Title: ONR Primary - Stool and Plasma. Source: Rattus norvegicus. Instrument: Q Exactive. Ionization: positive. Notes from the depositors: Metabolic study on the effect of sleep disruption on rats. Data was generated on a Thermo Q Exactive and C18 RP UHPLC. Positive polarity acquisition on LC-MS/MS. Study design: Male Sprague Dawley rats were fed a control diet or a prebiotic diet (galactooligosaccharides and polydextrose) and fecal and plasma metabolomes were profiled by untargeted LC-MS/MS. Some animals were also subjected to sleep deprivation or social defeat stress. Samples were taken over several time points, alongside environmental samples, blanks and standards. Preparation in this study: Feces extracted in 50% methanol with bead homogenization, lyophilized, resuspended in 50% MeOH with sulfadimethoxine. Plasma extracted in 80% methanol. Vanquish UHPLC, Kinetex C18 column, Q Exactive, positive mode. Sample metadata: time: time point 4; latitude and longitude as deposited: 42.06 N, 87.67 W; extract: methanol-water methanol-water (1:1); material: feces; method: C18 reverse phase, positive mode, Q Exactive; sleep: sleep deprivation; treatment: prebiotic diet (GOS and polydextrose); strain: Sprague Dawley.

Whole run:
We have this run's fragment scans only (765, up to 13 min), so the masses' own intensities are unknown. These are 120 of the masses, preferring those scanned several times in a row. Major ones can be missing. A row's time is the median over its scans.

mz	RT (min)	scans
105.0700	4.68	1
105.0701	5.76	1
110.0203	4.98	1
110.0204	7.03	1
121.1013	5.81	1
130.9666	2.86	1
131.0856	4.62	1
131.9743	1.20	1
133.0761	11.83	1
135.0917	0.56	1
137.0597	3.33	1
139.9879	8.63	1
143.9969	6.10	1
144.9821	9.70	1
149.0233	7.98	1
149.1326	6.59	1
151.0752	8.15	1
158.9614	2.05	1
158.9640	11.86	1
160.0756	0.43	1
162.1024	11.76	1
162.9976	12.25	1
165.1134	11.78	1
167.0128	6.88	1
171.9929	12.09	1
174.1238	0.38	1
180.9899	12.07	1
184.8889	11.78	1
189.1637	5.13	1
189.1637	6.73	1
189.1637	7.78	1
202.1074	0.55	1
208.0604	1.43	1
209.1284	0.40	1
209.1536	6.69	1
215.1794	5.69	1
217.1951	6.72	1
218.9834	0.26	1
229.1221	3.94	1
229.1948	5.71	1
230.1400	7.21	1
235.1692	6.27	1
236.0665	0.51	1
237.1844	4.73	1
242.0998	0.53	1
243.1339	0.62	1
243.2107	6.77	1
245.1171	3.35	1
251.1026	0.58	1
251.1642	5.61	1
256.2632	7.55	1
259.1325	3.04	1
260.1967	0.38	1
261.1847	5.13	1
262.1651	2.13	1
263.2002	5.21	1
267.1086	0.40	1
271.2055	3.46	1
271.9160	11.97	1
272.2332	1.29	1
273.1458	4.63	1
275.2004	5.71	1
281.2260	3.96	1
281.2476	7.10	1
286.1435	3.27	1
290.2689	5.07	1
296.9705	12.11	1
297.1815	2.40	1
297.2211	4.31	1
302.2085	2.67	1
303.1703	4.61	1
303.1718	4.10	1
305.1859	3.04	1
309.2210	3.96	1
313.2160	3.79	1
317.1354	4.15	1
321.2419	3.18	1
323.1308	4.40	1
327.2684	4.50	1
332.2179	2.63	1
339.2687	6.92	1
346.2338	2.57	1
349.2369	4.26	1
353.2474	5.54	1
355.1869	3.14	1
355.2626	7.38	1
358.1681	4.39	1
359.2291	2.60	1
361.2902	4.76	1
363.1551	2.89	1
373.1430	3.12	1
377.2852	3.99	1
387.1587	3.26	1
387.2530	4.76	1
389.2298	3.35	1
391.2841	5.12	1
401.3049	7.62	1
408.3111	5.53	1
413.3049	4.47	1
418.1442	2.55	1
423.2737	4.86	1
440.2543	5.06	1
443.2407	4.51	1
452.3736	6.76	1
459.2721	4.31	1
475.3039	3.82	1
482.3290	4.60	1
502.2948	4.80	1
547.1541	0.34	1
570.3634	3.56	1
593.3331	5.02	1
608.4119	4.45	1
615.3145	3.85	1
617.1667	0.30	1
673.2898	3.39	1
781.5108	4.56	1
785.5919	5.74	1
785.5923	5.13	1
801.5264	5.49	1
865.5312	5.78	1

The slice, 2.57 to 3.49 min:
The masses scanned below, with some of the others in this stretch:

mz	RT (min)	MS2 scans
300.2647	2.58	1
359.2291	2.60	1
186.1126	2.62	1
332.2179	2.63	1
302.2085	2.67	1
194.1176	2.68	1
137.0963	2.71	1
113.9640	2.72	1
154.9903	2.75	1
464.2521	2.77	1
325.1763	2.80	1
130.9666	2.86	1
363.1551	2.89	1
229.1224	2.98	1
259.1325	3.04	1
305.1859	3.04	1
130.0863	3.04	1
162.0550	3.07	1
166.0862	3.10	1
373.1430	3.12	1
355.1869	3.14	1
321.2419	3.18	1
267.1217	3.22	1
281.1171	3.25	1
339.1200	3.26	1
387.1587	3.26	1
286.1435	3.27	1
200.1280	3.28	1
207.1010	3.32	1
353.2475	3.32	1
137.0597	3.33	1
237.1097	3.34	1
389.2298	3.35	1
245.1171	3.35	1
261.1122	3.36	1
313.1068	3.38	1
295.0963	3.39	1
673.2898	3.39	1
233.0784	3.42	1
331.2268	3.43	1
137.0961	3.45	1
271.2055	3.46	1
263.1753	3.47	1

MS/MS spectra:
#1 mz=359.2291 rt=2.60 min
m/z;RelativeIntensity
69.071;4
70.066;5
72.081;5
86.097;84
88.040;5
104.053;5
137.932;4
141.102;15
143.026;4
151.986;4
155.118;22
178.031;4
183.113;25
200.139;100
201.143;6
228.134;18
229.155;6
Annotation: [M+H]+ of C16H30N4O5; a weak lead is Asn-Leu-Ile, CCC(C)C(NC(=O)C(CC(C)C)NC(=O)C(N)CC(N)=O)C(=O)O or something close to it. Confidence 0.52. Likely class: Polypeptides.
Annotated peaks:
- 229.155 C11H21N2O3+
- 228.134 C10H18N3O3+
- 200.139 C9H18N3O2+
- 183.113 C9H15N2O2+
- 155.118 C8H15N2O+
- 141.102 C7H13N2O+
- 88.040 C3H6NO2+
- 86.097 C5H12N+
- 72.081 C4H10N+
- 70.066 C4H8N+
- 69.071 C5H9+

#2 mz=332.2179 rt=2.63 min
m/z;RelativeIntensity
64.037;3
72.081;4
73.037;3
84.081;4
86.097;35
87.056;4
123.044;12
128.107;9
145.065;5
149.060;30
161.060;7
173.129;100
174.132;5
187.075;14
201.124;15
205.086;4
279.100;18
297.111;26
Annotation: [M+H]+ of C15H29N3O5; a weak lead is Ser-Ile-Ile, CCC(C)C(NC(=O)C(NC(=O)C(N)CO)C(C)CC)C(=O)O or something close to it. Confidence 0.51. Likely class: Carboxylic acids and derivatives.
Ranked candidates for C15H29N3O5 [M+H]+:
- 9% Ser-Ile-Ile, CCC(C)C(NC(=O)C(NC(=O)C(N)CO)C(C)CC)C(=O)O
- 4% Ser-Leu-Leu, CC(C)CC(NC(=O)C(CC(C)C)NC(=O)C(N)CO)C(=O)O
- 3% Ser-Ile-Leu, CCC(C)C(NC(=O)C(N)CO)C(=O)NC(CC(C)C)C(=O)O
- 84% other
Annotated peaks:
- 201.124 C9H17N2O3+
- 173.129 C8H17N2O2+
- 161.060 C10H9O2+
- 149.060 C9H9O2+
- 145.065 C10H9O+
- 128.107 C7H14NO+
- 123.044 C7H7O2+
- 86.097 C5H12N+
- 72.081 C4H10N+

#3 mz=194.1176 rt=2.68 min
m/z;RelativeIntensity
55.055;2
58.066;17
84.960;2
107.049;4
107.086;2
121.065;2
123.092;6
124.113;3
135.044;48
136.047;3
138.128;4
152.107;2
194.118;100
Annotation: Tentatively (4-carboxyphenyl)methyl-trimethylazanium, C[N+](C)(C)Cc1ccc(C(=O)O)cc1 (C11H16NO2, [M]+). Confidence 0.55.
Ranked candidates for C11H16NO2 [M]+:
- 55% (4-carboxyphenyl)methyl-trimethylazanium, C[N+](C)(C)Cc1ccc(C(=O)O)cc1
- 6% (3-carboxyphenyl)methyl-trimethylazanium, C[N+](C)(C)Cc1cccc(C(=O)O)c1
- 39% other
Annotated peaks:
- 194.118 precursor
- 152.107 C9H14NO+
- 138.128 C9H16N+
- 135.044 C8H7O2+
- 124.113 C8H14N+
- 121.065 C8H9O+
- 107.086 C8H11+
- 107.049 C7H7O+
- 58.066 C3H8N+

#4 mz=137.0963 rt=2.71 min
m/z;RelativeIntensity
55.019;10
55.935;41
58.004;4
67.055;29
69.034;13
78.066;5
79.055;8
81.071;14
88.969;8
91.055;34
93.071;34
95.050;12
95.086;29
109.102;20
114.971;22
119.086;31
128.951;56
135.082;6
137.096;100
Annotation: Ion formula C9H13O+; adduct and structure open. Confidence 1.00.
Annotated peaks:
- 137.096 precursor
- 119.086 C9H11+
- 109.102 C8H13+
- 95.086 C7H11+
- 95.050 C6H7O+
- 93.071 C7H9+
- 91.055 C7H7+
- 81.071 C6H9+
- 79.055 C6H7+
- 69.034 C4H5O+
- 67.055 C5H7+
- 55.019 C3H3O+

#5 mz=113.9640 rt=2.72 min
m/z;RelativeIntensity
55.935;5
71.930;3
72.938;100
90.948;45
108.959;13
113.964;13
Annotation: Reads as iron adduct ion (FeC2H4NO+). Confidence 0.97.

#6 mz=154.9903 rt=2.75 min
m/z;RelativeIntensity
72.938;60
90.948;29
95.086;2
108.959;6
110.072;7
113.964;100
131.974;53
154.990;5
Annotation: Reads as inorganic or metal-containing ion. Confidence 0.80.

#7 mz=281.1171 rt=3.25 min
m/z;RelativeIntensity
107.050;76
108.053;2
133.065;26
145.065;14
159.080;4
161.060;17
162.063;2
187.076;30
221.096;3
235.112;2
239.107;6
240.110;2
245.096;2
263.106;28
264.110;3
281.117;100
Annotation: Ion formula C18H17O3+; adduct and structure open. Confidence 1.00.
Annotated peaks:
- 281.117 precursor
- 263.106 C18H15O2+
- 239.107 C16H15O2+
- 187.076 C12H11O2+
- 161.060 C10H9O2+
- 159.080 C11H11O+
- 145.065 C10H9O+
- 133.065 C9H9O+
- 107.050 C7H7O+

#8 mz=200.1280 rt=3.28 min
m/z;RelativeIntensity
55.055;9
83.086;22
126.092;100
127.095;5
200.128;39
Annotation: Ion C10H18NO3+, likely [M+H]+ of C10H17NO3; structure open. Confidence 0.96.
Annotated peaks:
- 200.128 precursor
- 126.092 C7H12NO+
- 83.086 C6H11+
- 55.055 C4H7+

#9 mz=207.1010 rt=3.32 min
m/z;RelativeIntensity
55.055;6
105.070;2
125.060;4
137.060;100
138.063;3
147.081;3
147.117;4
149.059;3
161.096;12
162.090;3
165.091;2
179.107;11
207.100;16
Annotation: Ion formula C12H15O3+; adduct and structure open. Confidence 1.00.
Annotated peaks:
- 207.100 precursor
- 179.107 C11H15O2+
- 161.096 C11H13O+
- 137.060 C8H9O2+
- 55.055 C4H7+

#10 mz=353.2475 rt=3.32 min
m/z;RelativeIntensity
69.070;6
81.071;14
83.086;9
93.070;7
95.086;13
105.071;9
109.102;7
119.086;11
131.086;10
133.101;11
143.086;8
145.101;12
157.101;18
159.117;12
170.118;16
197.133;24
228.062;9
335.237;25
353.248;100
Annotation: Ion formula C24H33O2+; adduct and structure open. Confidence 0.99. Likely class: Steroids and steroid derivatives.
Annotated peaks:
- 353.248 precursor
- 335.237 C24H31O+
- 197.133 C15H17+
- 159.117 C12H15+
- 157.101 C12H13+
- 145.101 C11H13+
- 143.086 C11H11+
- 133.101 C10H13+
- 131.086 C10H11+
- 119.086 C9H11+
- 109.102 C8H13+
- 105.071 C8H9+
- 95.086 C7H11+
- 93.070 C7H9+
- 83.086 C6H11+
- 81.071 C6H9+
- 69.070 C5H9+

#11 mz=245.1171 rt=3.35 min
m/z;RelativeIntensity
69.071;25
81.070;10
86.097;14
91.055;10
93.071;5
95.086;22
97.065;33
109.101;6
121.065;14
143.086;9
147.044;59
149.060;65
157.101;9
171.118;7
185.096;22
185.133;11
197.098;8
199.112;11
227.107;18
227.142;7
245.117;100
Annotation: The ion is best explained as C15H17O3+.
Annotated peaks:
- 245.117 precursor
- 227.107 C15H15O2+
- 199.112 C14H15O+
- 185.096 C13H13O+
- 171.118 C13H15+
- 157.101 C12H13+
- 149.060 C9H9O2+
- 147.044 C9H7O2+
- 143.086 C11H11+
- 121.065 C8H9O+
- 109.101 C8H13+
- 97.065 C6H9O+
- 95.086 C7H11+
- 93.071 C7H9+
- 91.055 C7H7+
- 81.070 C6H9+
- 69.071 C5H9+

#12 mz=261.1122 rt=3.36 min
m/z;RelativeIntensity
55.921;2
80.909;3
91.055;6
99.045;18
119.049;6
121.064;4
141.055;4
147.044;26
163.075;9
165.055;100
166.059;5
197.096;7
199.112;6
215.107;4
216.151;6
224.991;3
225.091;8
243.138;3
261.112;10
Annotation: Ion formula C15H17O4+; adduct and structure open. Confidence 1.00.
Annotated peaks:
- 261.112 precursor
- 225.091 C15H13O2+
- 215.107 C14H15O2+
- 199.112 C14H15O+
- 197.096 C14H13O+
- 165.055 C9H9O3+
- 163.075 C10H11O2+
- 147.044 C9H7O2+
- 141.055 C7H9O3+
- 121.064 C8H9O+
- 119.049 C8H7O+
- 99.045 C5H7O2+
- 91.055 C7H7+

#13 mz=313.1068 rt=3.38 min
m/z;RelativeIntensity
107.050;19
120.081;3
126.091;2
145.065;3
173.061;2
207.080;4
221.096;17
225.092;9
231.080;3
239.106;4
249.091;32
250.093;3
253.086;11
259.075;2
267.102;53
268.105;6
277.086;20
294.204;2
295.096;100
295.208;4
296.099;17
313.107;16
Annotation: Ion C18H17O5+, likely [M+H]+ of C18H16O5; structure open. Confidence 0.88.
Annotated peaks:
- 313.107 precursor
- 295.096 C18H15O4+
- 277.086 C18H13O3+
- 267.102 C17H15O3+
- 253.086 C16H13O3+
- 249.091 C17H13O2+
- 225.092 C15H13O2+
- 221.096 C16H13O+
- 207.080 C15H11O+
- 107.050 C7H7O+

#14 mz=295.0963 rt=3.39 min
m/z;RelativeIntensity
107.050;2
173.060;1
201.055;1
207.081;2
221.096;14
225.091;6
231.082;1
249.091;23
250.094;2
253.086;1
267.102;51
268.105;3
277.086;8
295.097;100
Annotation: Appears at about the same time as scan 13, and the two masses fit one molecule, C18H16O5, as [M+H]+ there and [M+H-H2O]+ here. That would make the ion C18H15O4+.
Annotated peaks:
- 295.097 precursor
- 277.086 C18H13O3+
- 267.102 C17H15O3+
- 249.091 C17H13O2+
- 225.091 C15H13O2+
- 221.096 C16H13O+
- 207.081 C15H11O+
- 107.050 C7H7O+

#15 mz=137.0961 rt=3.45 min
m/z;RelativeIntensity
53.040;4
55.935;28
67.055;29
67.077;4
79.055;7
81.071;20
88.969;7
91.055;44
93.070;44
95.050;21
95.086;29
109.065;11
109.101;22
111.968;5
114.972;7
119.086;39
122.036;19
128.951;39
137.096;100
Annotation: Ion formula C9H13O+; adduct and structure open. Confidence 1.00.
Annotated peaks:
- 137.096 precursor
- 119.086 C9H11+
- 109.101 C8H13+
- 109.065 C7H9O+
- 95.086 C7H11+
- 95.050 C6H7O+
- 93.070 C7H9+
- 91.055 C7H7+
- 81.071 C6H9+
- 79.055 C6H7+
- 67.055 C5H7+
- 53.040 C4H5+

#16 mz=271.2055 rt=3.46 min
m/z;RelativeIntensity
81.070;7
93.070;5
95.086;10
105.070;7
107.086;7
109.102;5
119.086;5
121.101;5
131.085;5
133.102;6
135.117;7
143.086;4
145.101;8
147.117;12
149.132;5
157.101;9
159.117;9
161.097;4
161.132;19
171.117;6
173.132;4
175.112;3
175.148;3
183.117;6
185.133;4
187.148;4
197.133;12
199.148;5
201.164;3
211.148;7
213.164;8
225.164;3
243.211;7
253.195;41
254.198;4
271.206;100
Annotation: Ion formula C19H27O+; adduct and structure open. Confidence 1.00. Likely class: Steroids and steroid derivatives.
Annotated peaks:
- 271.206 precursor
- 253.195 C19H25+
- 243.211 C18H27+
- 225.164 C17H21+
- 213.164 C16H21+
- 211.148 C16H19+
- 201.164 C15H21+
- 199.148 C15H19+
- 197.133 C15H17+
- 187.148 C14H19+
- 185.133 C14H17+
- 183.117 C14H15+
- 175.148 C13H19+
- 175.112 C12H15O+
- 173.132 C13H17+
- 171.117 C13H15+
- 161.132 C12H17+
- 161.097 C11H13O+
- 159.117 C12H15+
- 157.101 C12H13+
- 149.132 C11H17+
- 147.117 C11H15+
- 145.101 C11H13+
- 143.086 C11H11+
- 135.117 C10H15+
- 133.102 C10H13+
- 131.085 C10H11+
- 121.101 C9H13+
- 119.086 C9H11+
- 109.102 C8H13+
- 107.086 C8H11+
- 105.070 C8H9+
- 95.086 C7H11+
- 93.070 C7H9+
- 81.070 C6H9+

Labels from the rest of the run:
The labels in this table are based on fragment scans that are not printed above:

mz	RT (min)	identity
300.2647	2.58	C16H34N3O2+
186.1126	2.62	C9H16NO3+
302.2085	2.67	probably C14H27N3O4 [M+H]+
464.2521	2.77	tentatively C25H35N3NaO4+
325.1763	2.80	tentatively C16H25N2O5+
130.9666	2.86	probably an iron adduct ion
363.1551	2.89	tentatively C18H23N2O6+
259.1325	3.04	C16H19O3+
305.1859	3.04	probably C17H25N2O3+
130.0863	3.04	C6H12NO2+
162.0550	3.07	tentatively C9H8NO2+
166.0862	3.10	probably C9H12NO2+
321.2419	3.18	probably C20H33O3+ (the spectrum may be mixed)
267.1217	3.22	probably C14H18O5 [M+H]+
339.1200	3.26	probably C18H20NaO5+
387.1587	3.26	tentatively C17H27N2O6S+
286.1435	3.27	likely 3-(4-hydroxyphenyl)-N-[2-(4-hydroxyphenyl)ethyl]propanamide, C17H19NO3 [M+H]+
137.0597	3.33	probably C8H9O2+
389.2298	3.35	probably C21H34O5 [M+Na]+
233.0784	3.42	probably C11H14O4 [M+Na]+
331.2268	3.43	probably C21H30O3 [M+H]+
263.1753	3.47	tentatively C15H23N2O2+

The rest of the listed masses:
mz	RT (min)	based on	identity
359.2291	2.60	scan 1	tentatively Asn-Leu-Ile or an isomer, C16H30N4O5 [M+H]+
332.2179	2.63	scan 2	tentatively Ser-Ile-Ile or an isomer, C15H29N3O5 [M+H]+
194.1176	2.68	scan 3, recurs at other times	tentatively (4-carboxyphenyl)methyl-trimethylazanium, C11H16NO2 [M]+, usually a lab contaminant (perhaps background, or a peak's tail)
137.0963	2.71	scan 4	C9H13O+
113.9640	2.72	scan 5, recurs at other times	probably an iron adduct ion (perhaps background, or a peak's tail)
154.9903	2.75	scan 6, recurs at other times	probably an inorganic or metal-containing ion (perhaps background, or a peak's tail)
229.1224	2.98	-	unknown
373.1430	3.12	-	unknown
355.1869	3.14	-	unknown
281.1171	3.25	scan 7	C18H17O3+
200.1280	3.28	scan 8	probably C10H17NO3 [M+H]+
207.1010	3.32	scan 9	C12H15O3+
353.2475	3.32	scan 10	C24H33O2+
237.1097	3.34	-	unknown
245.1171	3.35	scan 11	C15H17O3+
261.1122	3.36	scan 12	C15H17O4+
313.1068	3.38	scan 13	probably C18H16O5 [M+H]+
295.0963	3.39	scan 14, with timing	probably [M+H-H2O]+ of the molecule that gives 313.1068 (C18H16O5)
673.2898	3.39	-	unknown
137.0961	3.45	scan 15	C9H13O+
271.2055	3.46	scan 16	C19H27O+

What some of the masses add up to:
- At 3.38 min, 2 masses probably come from one molecule, C18H16O5: 313.1068 [M+H]+ and 295.0963 [M+H-H2O]+.